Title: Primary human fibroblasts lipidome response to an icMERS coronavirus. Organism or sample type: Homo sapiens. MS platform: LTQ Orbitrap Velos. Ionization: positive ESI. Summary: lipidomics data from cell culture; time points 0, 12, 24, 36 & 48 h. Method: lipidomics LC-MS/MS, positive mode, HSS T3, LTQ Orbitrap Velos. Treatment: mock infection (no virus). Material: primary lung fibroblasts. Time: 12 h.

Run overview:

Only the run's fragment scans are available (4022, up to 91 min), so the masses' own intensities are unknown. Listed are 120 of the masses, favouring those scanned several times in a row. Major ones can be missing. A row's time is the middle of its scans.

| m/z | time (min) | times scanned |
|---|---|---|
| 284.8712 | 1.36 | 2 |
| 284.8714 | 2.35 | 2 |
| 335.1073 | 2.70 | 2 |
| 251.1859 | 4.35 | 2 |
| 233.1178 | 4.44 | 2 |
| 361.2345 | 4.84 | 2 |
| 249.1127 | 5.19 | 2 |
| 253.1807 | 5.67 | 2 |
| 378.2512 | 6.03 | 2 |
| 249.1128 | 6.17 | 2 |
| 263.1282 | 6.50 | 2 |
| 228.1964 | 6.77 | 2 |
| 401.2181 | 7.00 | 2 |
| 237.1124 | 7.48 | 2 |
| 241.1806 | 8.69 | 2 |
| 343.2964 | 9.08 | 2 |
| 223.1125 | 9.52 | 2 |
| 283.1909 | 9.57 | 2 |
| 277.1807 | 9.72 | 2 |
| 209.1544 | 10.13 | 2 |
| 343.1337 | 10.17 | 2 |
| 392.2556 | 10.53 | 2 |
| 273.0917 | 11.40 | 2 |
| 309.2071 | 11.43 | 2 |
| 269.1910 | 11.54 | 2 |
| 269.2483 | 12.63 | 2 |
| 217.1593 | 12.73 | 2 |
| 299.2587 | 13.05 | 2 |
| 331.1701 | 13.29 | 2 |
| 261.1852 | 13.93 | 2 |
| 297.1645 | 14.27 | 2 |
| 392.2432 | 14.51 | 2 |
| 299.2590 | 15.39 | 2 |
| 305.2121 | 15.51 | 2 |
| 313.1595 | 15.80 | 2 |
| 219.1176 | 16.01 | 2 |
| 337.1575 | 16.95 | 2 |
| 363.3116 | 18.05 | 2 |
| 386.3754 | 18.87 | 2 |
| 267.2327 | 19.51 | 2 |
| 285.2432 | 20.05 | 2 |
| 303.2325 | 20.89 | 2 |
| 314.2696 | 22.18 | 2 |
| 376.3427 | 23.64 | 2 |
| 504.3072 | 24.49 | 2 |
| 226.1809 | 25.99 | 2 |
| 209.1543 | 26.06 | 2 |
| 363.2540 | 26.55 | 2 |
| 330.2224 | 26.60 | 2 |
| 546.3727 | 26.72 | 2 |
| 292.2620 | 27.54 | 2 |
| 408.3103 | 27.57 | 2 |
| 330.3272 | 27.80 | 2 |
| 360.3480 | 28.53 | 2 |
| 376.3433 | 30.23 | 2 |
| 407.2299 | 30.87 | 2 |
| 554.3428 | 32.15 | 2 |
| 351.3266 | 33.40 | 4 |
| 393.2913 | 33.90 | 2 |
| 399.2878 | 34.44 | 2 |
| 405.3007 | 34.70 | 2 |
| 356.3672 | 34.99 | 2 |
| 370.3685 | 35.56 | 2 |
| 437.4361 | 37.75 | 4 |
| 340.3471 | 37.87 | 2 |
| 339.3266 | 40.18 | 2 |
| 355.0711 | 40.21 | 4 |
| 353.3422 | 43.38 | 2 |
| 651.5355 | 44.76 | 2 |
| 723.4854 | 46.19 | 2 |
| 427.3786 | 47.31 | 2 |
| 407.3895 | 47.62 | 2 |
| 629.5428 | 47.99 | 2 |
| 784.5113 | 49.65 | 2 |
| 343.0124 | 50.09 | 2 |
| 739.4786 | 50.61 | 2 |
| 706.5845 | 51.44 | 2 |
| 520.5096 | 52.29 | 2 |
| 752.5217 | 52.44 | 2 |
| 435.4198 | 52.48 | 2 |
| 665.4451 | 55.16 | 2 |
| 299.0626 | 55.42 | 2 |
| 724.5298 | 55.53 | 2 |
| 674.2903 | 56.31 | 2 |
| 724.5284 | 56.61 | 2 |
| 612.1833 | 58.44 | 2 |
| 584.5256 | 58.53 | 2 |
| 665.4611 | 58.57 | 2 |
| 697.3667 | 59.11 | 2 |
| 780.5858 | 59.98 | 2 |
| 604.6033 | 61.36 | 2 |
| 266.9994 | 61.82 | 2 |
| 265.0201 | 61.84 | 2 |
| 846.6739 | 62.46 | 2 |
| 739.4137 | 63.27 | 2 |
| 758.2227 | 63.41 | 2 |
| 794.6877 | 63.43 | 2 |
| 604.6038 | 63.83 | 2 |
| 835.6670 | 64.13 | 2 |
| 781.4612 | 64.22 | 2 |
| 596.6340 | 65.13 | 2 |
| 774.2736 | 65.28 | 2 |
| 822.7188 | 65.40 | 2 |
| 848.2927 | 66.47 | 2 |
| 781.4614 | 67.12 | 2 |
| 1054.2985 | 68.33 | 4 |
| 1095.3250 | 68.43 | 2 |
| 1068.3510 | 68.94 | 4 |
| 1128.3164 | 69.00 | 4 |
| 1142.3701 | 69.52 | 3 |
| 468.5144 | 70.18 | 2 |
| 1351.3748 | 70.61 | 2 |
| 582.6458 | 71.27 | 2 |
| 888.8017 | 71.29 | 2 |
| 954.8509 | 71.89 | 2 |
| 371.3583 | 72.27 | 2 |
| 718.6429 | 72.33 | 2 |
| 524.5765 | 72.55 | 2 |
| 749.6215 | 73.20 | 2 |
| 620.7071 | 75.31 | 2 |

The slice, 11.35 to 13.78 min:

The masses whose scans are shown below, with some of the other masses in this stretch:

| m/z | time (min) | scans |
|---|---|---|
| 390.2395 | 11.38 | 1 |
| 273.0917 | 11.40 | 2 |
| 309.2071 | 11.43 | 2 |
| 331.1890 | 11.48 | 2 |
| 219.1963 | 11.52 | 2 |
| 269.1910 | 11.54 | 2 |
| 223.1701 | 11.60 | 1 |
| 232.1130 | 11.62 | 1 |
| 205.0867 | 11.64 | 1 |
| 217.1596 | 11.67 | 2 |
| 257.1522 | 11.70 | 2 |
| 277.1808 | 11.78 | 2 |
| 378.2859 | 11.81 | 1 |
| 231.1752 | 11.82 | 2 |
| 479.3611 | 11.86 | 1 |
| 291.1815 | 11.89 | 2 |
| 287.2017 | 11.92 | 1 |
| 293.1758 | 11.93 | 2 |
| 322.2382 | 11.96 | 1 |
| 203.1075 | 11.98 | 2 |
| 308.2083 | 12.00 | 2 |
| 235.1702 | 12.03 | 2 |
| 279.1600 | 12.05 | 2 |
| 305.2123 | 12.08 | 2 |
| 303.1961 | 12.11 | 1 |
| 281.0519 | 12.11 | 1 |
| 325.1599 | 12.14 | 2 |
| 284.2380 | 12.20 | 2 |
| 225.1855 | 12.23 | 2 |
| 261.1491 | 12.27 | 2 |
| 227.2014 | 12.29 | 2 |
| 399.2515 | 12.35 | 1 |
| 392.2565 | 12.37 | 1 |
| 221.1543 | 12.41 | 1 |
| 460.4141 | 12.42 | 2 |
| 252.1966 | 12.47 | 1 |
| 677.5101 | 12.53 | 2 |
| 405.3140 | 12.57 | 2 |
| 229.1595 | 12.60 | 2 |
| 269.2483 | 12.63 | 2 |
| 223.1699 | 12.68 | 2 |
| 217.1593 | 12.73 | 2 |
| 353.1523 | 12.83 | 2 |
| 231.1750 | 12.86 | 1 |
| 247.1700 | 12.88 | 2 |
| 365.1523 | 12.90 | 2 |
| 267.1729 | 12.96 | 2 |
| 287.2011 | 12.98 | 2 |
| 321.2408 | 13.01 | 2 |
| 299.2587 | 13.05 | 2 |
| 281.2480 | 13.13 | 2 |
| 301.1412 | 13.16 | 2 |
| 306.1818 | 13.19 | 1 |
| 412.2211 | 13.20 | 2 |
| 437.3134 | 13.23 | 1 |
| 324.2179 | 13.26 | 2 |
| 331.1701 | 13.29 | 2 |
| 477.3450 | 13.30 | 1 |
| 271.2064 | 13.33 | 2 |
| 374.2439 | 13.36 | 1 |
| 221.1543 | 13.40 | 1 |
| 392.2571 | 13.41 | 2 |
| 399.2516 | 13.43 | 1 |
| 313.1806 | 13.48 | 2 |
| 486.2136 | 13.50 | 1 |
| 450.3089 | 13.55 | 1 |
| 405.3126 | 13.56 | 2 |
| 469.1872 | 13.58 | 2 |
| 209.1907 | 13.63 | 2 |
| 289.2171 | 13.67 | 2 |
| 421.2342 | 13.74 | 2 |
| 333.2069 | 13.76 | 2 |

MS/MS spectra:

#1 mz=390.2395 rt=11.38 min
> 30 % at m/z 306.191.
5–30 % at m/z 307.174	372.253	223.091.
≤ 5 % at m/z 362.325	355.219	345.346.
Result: Composition C21H32N3O4+; not identified further. This scan alone may not settle the call.

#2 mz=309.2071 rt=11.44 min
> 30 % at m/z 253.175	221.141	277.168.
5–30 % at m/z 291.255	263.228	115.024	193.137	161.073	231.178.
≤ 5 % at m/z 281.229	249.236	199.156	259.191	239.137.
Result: Composition C18H29O4+; not identified further. This scan alone may not settle the call. Much of the strong signal is not assigned to this ion.

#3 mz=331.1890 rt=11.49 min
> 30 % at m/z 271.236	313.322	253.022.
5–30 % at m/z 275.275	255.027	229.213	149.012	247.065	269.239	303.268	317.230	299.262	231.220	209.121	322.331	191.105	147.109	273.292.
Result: Best ion formula, uncertain: C18H28NaO4+. This scan alone may not settle the call. Much of the strong signal is not assigned to this ion.

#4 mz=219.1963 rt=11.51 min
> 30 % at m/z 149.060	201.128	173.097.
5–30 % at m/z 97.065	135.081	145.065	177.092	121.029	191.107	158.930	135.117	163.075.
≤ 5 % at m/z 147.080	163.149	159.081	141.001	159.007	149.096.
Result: Formula: undetermined. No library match.

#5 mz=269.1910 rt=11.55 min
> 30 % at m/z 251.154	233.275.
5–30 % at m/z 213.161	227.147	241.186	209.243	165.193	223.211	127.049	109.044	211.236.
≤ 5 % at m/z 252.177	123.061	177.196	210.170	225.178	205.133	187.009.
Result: Best ion formula, uncertain: C19H25O+. This scan alone may not settle the call. Much of the strong signal is not assigned to this ion.

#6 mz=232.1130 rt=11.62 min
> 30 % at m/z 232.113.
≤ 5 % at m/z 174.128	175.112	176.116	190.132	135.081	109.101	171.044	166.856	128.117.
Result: By mass alone: 109.101 C8H13+. Formula: undetermined. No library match.

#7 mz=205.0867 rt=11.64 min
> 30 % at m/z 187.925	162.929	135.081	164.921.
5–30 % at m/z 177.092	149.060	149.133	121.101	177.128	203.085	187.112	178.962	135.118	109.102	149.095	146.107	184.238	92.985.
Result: Best ion formula, uncertain: C12H13O3+. The call may need more than this one scan.

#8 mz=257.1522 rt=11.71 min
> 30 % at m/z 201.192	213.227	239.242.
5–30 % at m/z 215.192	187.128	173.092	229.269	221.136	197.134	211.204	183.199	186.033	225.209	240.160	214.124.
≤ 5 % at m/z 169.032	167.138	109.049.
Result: Composition C15H22NaO2+; not identified further. Another ion of the same compound would help confirm this. Much of the strong signal is not assigned to this ion.

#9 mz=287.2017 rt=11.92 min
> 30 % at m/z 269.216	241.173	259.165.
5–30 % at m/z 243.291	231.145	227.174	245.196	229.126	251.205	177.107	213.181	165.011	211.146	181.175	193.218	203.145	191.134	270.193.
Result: Best ion formula, uncertain: C19H27O2+. This scan alone may not settle the call. Much of the strong signal is not assigned to this ion.

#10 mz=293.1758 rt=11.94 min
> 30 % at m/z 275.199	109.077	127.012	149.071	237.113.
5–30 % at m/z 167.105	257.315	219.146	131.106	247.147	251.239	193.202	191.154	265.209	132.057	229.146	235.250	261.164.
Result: Composition C17H25O4+; not identified further. This scan alone may not settle the call. Much of the strong signal is not assigned to this ion.

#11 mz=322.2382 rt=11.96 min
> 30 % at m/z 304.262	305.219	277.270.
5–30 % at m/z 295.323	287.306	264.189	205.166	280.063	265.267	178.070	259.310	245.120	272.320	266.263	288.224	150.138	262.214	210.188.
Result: Best ion formula, uncertain: C19H32NO3+. Much of the strong signal is not assigned to this ion.

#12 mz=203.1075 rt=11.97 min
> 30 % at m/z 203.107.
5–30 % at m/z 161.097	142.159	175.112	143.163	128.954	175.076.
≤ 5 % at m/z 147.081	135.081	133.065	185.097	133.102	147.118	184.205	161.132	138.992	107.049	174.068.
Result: Best ion formula, uncertain: C13H15O2+.
Peak assignments:
  203.107 C13H15O2+ precursor
  185.097 C13H13O+ (loss of H2O)
  175.112 C12H15O+ (loss of CO)
  175.076 C11H11O2+ (loss of C2H4)
  161.097 C11H13O+ (loss of C2H2O)
  147.081 C10H11O+ (loss of C3H4O)
  135.081 C9H11O+ (loss of C4H4O)
  133.102 C10H13+ (loss of C3H2O2)
  133.065 C9H9O+ (loss of C4H6O)

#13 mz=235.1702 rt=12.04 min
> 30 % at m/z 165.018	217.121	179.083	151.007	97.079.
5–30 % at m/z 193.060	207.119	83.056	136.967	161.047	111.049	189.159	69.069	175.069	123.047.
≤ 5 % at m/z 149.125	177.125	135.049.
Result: Composition C15H23O2+; not identified further. This scan alone may not settle the call. Much of the strong signal is not assigned to this ion.

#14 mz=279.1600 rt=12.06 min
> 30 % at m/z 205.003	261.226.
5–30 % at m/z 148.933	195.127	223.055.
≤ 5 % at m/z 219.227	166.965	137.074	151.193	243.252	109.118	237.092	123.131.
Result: Composition C16H23O4+; not identified further. This scan alone may not settle the call. Much of the strong signal is not assigned to this ion.

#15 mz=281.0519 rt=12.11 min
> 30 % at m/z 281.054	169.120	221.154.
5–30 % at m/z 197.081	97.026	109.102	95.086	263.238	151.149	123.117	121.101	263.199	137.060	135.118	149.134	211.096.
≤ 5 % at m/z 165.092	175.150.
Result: Formula: undetermined. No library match.

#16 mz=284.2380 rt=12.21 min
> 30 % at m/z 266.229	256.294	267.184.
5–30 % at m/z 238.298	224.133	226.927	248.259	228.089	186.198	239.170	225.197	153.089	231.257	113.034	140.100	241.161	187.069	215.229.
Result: Mass differences fit H2O to 266.229. Formula: undetermined. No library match.

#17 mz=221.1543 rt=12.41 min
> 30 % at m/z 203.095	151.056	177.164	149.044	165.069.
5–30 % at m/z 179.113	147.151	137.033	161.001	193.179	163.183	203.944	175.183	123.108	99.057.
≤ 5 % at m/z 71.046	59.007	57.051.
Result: Composition C14H21O2+; not identified further. This scan alone may not settle the call. Much of the strong signal is not assigned to this ion.

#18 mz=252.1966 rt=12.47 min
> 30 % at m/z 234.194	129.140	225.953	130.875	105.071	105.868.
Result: Best ion formula, uncertain: C15H26NO2+. This scan alone may not settle the call.

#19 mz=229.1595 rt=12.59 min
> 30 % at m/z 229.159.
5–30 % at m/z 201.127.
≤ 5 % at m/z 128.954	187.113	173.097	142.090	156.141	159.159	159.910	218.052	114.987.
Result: Best ion formula, uncertain: C16H21O+.

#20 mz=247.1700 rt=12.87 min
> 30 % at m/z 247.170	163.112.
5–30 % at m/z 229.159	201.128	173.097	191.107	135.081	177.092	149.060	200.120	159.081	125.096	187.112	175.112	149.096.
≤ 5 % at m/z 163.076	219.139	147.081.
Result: C16H23O2+; most likely C16H22O2 as [M+H]+. No structure assigned.
Peak assignments:
  247.170 C16H23O2+ precursor
  229.159 C16H21O+ (loss of H2O)
  219.139 C14H19O2+ (loss of C2H4)
  201.128 C14H17O+ (loss of C2H6O)
  200.120 C14H16O+•
  191.107 C12H15O2+ (loss of C4H8)
  187.112 C13H15O+ (loss of C3H8O)
  177.092 C11H13O2+ (loss of C5H10)
  175.112 C12H15O+ (loss of C4H8O)
  173.097 C12H13O+ (loss of C4H10O)
  163.112 C11H15O+ (loss of C5H8O)
  163.076 C10H11O2+ (loss of C6H12)
  159.081 C11H11O+ (loss of C5H12O)
  149.096 C10H13O+ (loss of C6H10O)
  149.060 C9H9O2+ (loss of C7H14)
  147.081 C10H11O+
  135.081 C9H11O+
  125.096 C8H13O+

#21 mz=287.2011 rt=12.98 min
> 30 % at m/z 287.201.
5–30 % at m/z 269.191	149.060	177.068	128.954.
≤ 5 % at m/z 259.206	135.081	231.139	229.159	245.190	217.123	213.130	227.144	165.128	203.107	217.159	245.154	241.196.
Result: Composition C19H27O2+; not identified further.
Peak assignments:
  287.201 C19H27O2+ precursor
  269.191 C19H25O+ (loss of H2O)
  259.206 C18H27O+ (loss of CO)
  245.190 C17H25O+ (loss of C2H2O)
  245.154 C16H21O2+ (loss of C3H6)
  241.196 C18H25+ (loss of CH2O2)
  231.139 C15H19O2+ (loss of C4H8)
  229.159 C16H21O+ (loss of C3H6O)
  227.144 C16H19O+ (loss of C3H8O)
  217.159 C15H21O+ (loss of C4H6O)
  217.123 C14H17O2+ (loss of C5H10)
  203.107 C13H15O2+ (loss of C6H12)
  165.128 C11H17O+
  149.060 C9H9O2+
  135.081 C9H11O+

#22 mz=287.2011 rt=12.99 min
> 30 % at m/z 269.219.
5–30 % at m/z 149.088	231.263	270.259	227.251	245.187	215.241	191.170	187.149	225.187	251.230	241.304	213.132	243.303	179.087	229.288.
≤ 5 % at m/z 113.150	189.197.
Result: Composition C19H27O2+; not identified further. This scan alone may not settle the call. Much of the strong signal is not assigned to this ion.

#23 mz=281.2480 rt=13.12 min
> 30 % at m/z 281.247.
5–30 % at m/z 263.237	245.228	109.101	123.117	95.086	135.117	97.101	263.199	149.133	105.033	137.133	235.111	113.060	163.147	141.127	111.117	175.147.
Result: Composition C18H33O2+; not identified further.
Peak assignments:
  281.247 C18H33O2+ precursor
  263.237 C18H31O+ (loss of H2O)
  245.228 C18H29+ (loss of 2 H2O)
  163.147 C12H19+
  149.133 C11H17+
  141.127 C9H17O+
  137.133 C10H17+
  135.117 C10H15+
  123.117 C9H15+
  113.060 C6H9O2+
  111.117 C8H15+
  109.101 C8H13+
  97.101 C7H13+
  95.086 C7H11+

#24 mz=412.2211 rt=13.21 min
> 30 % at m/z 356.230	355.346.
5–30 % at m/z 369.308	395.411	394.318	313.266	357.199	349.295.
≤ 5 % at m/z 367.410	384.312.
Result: Best ion formula, uncertain: C21H31N3NaO4+. Another ion of the same compound would help confirm this.
Peak assignments:
  356.230 C19H31N3NaO2+ (loss of C2O2)

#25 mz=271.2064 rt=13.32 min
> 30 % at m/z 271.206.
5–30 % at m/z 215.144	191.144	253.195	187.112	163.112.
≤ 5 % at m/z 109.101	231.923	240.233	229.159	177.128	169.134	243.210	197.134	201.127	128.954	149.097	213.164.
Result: Composition C19H27O+; not identified further.
Peak assignments:
  271.206 C19H27O+ precursor
  253.195 C19H25+ (loss of H2O)
  243.210 C18H27+ (loss of CO)
  229.159 C16H21O+ (loss of C3H6)
  215.144 C15H19O+ (loss of C4H8)
  213.164 C16H21+ (loss of C3H6O)
  201.127 C14H17O+ (loss of C5H10)
  197.134 C15H17+ (loss of C4H10O)
  191.144 C13H19O+ (loss of C6H8)
  187.112 C13H15O+ (loss of C6H12)
  177.128 C12H17O+ (loss of C7H10)
  163.112 C11H15O+
  149.097 C10H13O+
  109.101 C8H13+

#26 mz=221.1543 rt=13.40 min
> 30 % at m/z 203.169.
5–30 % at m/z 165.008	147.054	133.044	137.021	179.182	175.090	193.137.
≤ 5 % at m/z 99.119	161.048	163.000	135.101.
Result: Composition C14H21O2+; not identified further. This scan alone may not settle the call. Much of the strong signal is not assigned to this ion.

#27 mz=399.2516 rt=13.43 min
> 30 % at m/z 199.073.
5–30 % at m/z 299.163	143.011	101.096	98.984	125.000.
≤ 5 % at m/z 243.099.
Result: [M+H]+ of Tri(butoxyethyl)phosphate (C18H39O7P); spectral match. CCCCOCCOP(=O)(OCCOCCCC)OCCOCCCC. Class: Organic acids and derivatives / Organic phosphoric acids and derivatives.
Peak assignments:
  299.163 C12H28O6P+
  243.099 C8H20O6P+
  199.073 C6H16O5P+
  143.011 C2H8O5P+
  125.000 C2H6O4P+
  101.096 C6H13O+
  98.984 H4O4P+

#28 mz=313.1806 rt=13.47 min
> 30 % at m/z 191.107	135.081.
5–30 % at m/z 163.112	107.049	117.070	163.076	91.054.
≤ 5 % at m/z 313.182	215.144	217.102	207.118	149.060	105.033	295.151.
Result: Composition C20H25O3+; not identified further.
Peak assignments:
  313.182 C20H25O3+ precursor
  191.107 C12H15O2+
  163.112 C11H15O+
  163.076 C10H11O2+
  135.081 C9H11O+
  117.070 C9H9+
  107.049 C7H7O+
  91.054 C7H7+

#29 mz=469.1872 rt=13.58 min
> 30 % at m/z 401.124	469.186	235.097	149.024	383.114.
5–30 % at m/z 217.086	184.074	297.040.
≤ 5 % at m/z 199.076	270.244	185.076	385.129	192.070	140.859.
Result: C26H29O8+; most likely C26H28O8 as [M+H]+. No structure assigned.
Possible structures for C26H28O8 [M+H]+ (probability):
  CC1(C)COC(=O)c2ccc(cc2)C(=O)OCC(C)(C)COC(=O)c2ccc(cc2)C(=O)OC1, p=0.27
  CC1(C)COC(=O)c2cccc(c2)C(=O)OCC(C)(C)COC(=O)c2cccc(c2)C(=O)OC1, p=0.18
  CC1(C)COC(=O)c2ccccc2C(=O)OCC(C)(C)COC(=O)c2ccccc2C(=O)OC1, p=0.11
  O=C1OCCCCCOC(=O)c2ccc(cc2)C(=O)OCCCCCOC(=O)c2ccc1cc2, p=0.09
  something else, p=0.35
Peak assignments:
  469.186 C26H29O8+ precursor
  401.124 C21H21O8+ (loss of C5H8)
  383.114 C21H19O7+ (loss of C5H10O)
  297.040 C16H9O6+
  235.097 C13H15O4+
  217.086 C13H13O3+
  199.076 C13H11O2+
  149.024 C8H5O3+

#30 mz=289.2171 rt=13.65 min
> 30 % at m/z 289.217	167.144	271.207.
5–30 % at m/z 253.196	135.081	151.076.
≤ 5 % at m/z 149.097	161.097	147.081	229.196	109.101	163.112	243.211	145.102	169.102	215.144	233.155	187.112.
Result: Composition C19H29O2+; not identified further.
Peak assignments:
  289.217 C19H29O2+ precursor
  271.207 C19H27O+ (loss of H2O)
  253.196 C19H25+ (loss of 2 H2O)
  243.211 C18H27+ (loss of CH2O2)
  233.155 C15H21O2+ (loss of C4H8)
  229.196 C17H25+ (loss of C2H4O2)
  215.144 C15H19O+ (loss of C4H10O)
  187.112 C13H15O+
  167.144 C11H19O+
  163.112 C11H15O+
  161.097 C11H13O+
  151.076 C9H11O2+
  149.097 C10H13O+
  147.081 C10H11O+
  145.102 C11H13+
  135.081 C9H11O+
  109.101 C8H13+

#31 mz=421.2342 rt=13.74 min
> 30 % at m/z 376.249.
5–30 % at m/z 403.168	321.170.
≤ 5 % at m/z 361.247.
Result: Composition C18H39NaO7P+; not identified further. This scan alone may not settle the call. Much of the strong signal is not assigned to this ion.

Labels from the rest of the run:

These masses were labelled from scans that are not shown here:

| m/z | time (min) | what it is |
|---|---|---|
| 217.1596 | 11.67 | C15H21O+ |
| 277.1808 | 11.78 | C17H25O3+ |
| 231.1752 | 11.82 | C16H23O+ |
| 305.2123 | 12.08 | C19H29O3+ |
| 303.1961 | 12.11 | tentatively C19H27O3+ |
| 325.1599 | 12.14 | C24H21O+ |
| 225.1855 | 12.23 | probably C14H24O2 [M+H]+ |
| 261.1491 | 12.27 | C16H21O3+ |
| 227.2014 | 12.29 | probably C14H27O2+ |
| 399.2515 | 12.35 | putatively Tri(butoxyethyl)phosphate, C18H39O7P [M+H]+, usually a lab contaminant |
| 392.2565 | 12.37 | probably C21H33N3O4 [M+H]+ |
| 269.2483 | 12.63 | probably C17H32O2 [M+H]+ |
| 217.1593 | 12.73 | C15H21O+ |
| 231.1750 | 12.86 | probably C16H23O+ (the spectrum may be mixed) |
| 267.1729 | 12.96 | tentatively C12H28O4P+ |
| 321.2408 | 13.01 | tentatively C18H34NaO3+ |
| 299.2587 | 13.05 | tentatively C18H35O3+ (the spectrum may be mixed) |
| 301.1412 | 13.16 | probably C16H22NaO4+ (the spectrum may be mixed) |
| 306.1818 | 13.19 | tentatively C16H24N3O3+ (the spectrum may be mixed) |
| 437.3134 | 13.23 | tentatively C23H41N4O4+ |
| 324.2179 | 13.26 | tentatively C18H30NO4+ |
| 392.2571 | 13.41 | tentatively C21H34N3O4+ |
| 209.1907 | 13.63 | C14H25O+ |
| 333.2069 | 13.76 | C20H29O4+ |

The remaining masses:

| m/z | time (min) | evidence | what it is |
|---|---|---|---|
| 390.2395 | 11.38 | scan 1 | probably C21H32N3O4+ |
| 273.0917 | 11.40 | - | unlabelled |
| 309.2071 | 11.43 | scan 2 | probably C18H29O4+ (the spectrum may be mixed) |
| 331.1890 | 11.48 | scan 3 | tentatively C18H28NaO4+ (the spectrum may be mixed) |
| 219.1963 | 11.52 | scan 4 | unlabelled |
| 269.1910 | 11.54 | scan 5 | tentatively C19H25O+ (the spectrum may be mixed) |
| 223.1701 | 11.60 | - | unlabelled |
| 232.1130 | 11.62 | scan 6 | unlabelled |
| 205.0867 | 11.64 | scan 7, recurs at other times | tentatively C12H13O3+ (perhaps background, or a peak's tail) |
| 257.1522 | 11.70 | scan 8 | probably C15H22NaO2+ (the spectrum may be mixed) |
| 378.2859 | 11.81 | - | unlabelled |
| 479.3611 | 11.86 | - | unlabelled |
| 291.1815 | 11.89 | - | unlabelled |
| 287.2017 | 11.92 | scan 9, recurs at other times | tentatively C19H27O2+ (the spectrum may be mixed) (perhaps background, or a peak's tail) |
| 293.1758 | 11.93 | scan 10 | probably C17H25O4+ (the spectrum may be mixed) |
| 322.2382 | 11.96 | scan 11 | tentatively C19H32NO3+ (the spectrum may be mixed) |
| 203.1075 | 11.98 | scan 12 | tentatively C13H15O2+ |
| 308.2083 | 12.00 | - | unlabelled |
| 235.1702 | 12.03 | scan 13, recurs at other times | probably C15H23O2+ (the spectrum may be mixed) (perhaps background, or a peak's tail) |
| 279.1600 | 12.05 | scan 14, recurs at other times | probably C16H23O4+ (the spectrum may be mixed) (perhaps background, or a peak's tail) |
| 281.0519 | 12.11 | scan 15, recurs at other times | unlabelled (perhaps background, or a peak's tail) |
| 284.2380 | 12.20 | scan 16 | unlabelled |
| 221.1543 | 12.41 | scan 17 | probably C14H21O2+ (the spectrum may be mixed) |
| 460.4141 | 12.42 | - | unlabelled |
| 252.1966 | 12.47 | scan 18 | tentatively C15H26NO2+ |
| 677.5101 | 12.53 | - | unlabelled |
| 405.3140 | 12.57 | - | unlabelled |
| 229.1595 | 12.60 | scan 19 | tentatively C16H21O+ |
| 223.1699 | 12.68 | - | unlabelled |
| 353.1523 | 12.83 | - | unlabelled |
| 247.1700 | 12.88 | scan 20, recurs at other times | probably C16H22O2 [M+H]+ (perhaps background, or a peak's tail) |
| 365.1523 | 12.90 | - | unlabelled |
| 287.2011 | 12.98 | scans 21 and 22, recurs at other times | C19H27O2+ (perhaps background, or a peak's tail) |
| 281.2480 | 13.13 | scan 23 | C18H33O2+ |
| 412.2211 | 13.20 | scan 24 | tentatively C21H31N3NaO4+ |
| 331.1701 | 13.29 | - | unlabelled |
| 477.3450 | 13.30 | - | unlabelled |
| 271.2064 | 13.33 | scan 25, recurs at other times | C19H27O+ (perhaps background, or a peak's tail) |
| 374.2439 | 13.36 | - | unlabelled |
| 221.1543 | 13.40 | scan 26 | probably C14H21O2+ (the spectrum may be mixed) |
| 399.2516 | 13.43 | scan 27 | putatively Tri(butoxyethyl)phosphate, C18H39O7P [M+H]+, usually a lab contaminant |
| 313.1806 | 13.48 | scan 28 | C20H25O3+ |
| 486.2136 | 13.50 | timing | probably [M+NH4]+ of the molecule that gives 469.1872 (C26H28O8) |
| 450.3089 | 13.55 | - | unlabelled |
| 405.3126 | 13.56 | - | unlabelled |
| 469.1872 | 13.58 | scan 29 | probably C26H28O8 [M+H]+ |
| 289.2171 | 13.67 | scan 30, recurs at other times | C19H29O2+ (perhaps background, or a peak's tail) |
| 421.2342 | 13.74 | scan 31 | probably C18H39NaO7P+ (the spectrum may be mixed) |

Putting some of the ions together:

- At 13.58 min, 2 masses probably come from one molecule, C26H28O8: 469.1872 [M+H]+ and 486.2136 [M+NH4]+.